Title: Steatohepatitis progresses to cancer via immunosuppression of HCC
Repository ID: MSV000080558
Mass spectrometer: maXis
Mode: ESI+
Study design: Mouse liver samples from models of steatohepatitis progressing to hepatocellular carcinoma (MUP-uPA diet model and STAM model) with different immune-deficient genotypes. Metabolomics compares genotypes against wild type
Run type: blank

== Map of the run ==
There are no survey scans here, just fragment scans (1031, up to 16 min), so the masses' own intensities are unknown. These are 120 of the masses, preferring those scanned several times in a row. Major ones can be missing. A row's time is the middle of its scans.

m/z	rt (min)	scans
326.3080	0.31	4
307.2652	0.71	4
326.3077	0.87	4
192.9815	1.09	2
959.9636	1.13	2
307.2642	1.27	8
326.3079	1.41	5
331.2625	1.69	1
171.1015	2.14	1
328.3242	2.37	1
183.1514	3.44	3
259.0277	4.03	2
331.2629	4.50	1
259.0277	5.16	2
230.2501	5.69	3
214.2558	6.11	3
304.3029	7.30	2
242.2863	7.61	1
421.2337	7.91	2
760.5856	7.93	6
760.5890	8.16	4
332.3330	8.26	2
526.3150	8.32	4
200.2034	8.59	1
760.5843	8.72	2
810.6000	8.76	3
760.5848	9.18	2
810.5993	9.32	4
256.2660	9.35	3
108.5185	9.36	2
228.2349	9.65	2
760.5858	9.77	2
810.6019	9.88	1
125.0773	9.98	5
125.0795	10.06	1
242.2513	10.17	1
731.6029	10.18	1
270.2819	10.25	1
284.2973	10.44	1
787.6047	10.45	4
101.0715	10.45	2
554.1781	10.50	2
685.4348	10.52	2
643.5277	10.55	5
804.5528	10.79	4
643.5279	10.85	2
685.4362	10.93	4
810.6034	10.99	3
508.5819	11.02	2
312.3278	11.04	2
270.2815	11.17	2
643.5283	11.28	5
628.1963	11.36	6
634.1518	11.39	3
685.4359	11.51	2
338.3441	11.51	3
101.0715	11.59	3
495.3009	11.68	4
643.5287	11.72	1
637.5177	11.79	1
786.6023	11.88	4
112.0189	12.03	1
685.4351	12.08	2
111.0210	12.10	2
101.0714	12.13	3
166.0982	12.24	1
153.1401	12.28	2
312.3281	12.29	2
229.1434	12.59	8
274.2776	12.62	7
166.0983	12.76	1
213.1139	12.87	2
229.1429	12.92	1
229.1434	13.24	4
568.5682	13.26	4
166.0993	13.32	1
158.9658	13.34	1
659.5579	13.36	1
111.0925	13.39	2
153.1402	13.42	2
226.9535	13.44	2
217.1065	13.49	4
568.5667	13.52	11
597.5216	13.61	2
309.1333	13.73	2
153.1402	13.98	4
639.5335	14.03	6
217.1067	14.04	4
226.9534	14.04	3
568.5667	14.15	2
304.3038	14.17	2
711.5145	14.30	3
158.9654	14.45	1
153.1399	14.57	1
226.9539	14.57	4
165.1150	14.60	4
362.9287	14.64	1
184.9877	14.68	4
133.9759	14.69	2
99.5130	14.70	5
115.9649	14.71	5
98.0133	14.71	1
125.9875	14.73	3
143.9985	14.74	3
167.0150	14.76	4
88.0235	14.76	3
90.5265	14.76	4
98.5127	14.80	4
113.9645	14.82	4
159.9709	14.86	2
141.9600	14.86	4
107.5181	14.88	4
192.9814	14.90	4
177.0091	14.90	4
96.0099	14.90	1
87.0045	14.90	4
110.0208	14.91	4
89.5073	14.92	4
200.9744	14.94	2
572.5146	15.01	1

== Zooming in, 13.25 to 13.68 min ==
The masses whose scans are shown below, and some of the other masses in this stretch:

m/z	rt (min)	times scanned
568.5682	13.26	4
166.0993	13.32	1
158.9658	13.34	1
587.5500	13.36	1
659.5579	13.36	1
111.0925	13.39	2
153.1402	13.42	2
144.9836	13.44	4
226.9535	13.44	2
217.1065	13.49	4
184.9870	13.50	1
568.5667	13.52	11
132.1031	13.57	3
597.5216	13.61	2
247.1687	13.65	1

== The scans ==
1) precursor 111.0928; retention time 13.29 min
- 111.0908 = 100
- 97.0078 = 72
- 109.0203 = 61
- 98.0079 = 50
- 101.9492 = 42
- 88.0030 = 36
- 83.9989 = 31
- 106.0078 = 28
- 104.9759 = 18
Best ion formula, uncertain: C6H11N2+. This scan alone may not settle the call. Some main peaks are unassigned, so the spectrum may be mixed.

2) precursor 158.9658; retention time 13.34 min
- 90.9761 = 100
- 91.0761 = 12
Reads as salt cluster ion.

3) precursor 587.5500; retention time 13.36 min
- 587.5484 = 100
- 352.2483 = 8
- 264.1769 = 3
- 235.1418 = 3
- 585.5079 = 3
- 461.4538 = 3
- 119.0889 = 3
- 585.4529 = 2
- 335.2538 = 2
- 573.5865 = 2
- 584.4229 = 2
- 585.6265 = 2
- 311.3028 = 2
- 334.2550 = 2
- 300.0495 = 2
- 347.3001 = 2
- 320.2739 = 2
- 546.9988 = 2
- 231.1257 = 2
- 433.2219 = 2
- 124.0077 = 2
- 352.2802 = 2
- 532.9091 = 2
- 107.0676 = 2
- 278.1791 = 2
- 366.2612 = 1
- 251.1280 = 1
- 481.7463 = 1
Ion formula C36H72N2NaO2+; adduct and structure open. Another ion of the same compound would help confirm this.

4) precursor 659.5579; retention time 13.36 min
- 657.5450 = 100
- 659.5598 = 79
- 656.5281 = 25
Best ion formula, uncertain: C42H75O5+. This scan alone may not settle the call.

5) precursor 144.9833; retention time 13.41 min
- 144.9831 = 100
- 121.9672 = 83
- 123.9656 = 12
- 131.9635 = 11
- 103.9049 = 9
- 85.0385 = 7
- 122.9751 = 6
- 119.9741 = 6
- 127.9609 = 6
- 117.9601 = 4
Reads as inorganic or metal-containing ion.

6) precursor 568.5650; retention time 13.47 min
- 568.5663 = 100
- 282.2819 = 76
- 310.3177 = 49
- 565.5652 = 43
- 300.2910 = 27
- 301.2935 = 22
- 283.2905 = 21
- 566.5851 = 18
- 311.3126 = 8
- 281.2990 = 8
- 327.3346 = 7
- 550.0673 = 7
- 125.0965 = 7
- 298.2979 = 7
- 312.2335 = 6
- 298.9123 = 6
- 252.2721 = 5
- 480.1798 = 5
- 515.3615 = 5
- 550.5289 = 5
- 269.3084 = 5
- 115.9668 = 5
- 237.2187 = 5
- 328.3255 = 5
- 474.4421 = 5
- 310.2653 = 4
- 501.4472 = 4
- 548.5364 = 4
Best ion formula, uncertain: C36H74NO3+. This scan alone may not settle the call.

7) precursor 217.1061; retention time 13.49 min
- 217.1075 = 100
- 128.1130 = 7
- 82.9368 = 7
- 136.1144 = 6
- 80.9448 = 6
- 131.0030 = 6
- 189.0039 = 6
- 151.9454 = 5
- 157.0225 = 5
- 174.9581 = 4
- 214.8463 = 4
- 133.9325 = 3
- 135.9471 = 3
Reads as inorganic or metal-containing ion. This scan alone may not settle the call.

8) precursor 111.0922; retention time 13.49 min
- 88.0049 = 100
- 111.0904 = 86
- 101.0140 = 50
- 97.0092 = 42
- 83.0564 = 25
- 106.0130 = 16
Best ion formula, uncertain: C6H11N2+. Some main peaks are unassigned, so the spectrum may be mixed.

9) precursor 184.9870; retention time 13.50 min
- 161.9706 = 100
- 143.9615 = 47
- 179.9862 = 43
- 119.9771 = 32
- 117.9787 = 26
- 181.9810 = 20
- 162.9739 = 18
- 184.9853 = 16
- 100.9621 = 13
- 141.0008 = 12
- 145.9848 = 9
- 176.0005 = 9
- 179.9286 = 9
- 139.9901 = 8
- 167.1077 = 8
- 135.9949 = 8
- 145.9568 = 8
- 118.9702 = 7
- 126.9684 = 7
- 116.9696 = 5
Reads as inorganic or metal-containing ion. This scan alone may not settle the call.

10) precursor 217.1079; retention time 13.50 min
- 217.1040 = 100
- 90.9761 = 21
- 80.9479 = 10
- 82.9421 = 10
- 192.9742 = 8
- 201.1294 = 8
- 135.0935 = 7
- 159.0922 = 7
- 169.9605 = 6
Reads as inorganic or metal-containing ion. This scan alone may not settle the call.

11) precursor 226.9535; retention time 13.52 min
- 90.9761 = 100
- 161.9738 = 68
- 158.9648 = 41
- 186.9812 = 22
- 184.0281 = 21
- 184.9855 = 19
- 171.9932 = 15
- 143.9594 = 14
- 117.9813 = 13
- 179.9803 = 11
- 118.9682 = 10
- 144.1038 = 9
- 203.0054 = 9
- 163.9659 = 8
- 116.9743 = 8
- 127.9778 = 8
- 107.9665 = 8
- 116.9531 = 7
Reads as salt cluster ion. This scan alone may not settle the call.

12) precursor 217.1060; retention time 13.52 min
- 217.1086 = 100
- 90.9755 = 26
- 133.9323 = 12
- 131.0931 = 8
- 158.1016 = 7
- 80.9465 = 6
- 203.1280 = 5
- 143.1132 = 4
Reads as inorganic or metal-containing ion. This scan alone may not settle the call.

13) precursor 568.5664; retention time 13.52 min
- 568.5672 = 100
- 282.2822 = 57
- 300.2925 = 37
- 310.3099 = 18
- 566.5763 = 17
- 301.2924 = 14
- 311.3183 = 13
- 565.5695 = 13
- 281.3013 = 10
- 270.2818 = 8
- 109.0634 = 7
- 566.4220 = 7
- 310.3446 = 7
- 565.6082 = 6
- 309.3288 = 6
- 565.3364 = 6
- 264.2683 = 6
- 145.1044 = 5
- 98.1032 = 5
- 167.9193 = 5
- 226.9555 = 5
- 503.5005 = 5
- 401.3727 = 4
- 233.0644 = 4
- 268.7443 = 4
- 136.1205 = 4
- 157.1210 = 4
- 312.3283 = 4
Best ion formula, uncertain: C36H74NO3+. This scan alone may not settle the call.

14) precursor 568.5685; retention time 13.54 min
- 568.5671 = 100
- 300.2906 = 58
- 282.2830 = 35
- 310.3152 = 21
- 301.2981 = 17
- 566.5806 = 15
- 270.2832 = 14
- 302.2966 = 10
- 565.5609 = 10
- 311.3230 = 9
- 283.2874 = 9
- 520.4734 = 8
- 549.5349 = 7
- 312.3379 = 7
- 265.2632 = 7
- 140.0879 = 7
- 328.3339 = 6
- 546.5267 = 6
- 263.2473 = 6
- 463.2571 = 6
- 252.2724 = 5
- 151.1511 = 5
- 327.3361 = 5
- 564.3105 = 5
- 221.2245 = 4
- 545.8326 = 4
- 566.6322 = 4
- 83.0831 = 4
Ion formula C36H74NO3+; adduct and structure open. This scan alone may not settle the call.

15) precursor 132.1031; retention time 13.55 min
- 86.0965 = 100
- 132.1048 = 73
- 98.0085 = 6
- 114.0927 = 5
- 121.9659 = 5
Candidate ion formulas, none certain: C6H14NO2+ 0.58. The first would be C6H13NO2 as [M+H]+. If C6H14NO2+: fragment formulas: 114.0927 C6H12NO+, 86.0965 C5H12N+. Mass differences fit CH2O2 to 86.0965.

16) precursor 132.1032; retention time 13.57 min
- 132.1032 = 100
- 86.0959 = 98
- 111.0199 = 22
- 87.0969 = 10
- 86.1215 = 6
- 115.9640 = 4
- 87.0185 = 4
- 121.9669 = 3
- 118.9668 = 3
[M+H]+ of C6H13NO2; a weak lead is Leucine, CC(C)CC(N)C(=O)O or something close to it. Class: Carboxylic acids and derivatives. This scan alone may not settle the call.
Peaks: m/z 86.0959 C5H12N+ | m/z 132.1032 precursor

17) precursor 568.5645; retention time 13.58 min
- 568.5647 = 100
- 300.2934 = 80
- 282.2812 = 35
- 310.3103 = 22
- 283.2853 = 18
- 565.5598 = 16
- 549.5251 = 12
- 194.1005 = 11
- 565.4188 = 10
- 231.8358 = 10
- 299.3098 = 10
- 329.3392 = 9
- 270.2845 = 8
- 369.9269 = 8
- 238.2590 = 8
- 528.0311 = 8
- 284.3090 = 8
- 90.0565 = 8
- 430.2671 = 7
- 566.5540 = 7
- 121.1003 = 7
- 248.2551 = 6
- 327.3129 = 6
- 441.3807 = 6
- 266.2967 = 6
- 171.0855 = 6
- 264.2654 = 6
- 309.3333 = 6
Ion formula C36H74NO3+; adduct and structure open. This scan alone may not settle the call.

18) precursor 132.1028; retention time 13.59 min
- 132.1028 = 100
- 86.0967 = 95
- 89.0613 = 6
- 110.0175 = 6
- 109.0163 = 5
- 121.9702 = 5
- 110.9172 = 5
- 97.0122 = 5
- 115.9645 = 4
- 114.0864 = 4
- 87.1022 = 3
[M+H]+ of C6H13NO2; a weak lead is Leucine, CC(C)CC(N)C(=O)O or something close to it. Class: Carboxylic acids and derivatives. This scan alone may not settle the call.
Peaks: m/z 86.0967 C5H12N+ | m/z 89.0613 C4H9O2+ | m/z 132.1028 precursor

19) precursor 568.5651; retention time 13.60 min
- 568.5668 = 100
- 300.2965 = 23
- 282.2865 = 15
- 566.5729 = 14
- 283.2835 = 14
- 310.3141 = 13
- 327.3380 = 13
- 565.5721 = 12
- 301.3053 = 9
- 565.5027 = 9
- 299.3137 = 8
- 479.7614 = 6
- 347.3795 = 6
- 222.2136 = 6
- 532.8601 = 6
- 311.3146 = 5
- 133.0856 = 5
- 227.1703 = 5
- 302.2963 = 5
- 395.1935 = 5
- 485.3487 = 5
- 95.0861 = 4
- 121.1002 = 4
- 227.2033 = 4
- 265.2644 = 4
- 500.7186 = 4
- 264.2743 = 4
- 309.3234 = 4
Ion formula C36H74NO3+; adduct and structure open. This scan alone may not settle the call. Some main peaks are unassigned, so the spectrum may be mixed.

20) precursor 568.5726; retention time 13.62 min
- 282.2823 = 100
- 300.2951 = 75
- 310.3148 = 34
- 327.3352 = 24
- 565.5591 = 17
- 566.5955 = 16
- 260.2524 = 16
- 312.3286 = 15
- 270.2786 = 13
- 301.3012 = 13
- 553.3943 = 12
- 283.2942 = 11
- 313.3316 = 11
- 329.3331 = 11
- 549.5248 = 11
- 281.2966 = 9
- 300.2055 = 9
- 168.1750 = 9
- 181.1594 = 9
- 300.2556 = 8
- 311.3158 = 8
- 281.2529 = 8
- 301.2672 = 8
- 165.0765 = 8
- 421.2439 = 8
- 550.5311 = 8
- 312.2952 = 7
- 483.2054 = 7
Best ion formula, uncertain: C36H74NO3+. This scan alone may not settle the call. Some main peaks are unassigned, so the spectrum may be mixed.

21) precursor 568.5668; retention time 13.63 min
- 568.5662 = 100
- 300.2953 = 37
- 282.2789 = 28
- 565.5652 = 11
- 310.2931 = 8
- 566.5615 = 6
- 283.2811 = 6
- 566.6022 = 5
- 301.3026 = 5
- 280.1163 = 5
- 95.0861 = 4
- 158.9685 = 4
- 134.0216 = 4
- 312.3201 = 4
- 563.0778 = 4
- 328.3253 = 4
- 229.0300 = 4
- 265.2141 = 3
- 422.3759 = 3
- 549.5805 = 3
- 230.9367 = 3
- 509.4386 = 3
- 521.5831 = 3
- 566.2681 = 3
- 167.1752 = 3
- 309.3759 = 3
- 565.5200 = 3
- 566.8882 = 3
Best ion formula, uncertain: C36H74NO3+.

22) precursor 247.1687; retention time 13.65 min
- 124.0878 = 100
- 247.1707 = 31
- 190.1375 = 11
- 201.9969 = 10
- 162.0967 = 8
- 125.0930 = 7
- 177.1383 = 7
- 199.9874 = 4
Best ion formula, uncertain: C12H19N6+. This scan alone may not settle the call.
Peaks: m/z 124.0878 C6H10N3+

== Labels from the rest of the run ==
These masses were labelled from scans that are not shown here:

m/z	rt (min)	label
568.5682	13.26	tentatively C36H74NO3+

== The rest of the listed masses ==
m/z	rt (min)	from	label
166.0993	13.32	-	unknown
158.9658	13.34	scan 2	probably a salt cluster ion
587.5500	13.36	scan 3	probably C36H72N2NaO2+
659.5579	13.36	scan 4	tentatively C42H75O5+
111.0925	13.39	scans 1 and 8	tentatively C6H11N2+ (the spectrum may be mixed)
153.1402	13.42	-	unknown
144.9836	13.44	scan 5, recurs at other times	probably an inorganic or metal-containing ion (perhaps background, or a peak's tail)
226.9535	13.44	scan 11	probably a salt cluster ion
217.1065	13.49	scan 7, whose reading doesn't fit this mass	unknown
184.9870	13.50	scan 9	probably an inorganic or metal-containing ion
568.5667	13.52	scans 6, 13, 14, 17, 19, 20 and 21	tentatively C36H74NO3+
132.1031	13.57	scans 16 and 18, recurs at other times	tentatively Leucine or an isomer, C6H13NO2 [M+H]+ (perhaps background, or a peak's tail)
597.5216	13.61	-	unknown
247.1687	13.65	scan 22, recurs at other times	tentatively C12H19N6+ (perhaps background, or a peak's tail)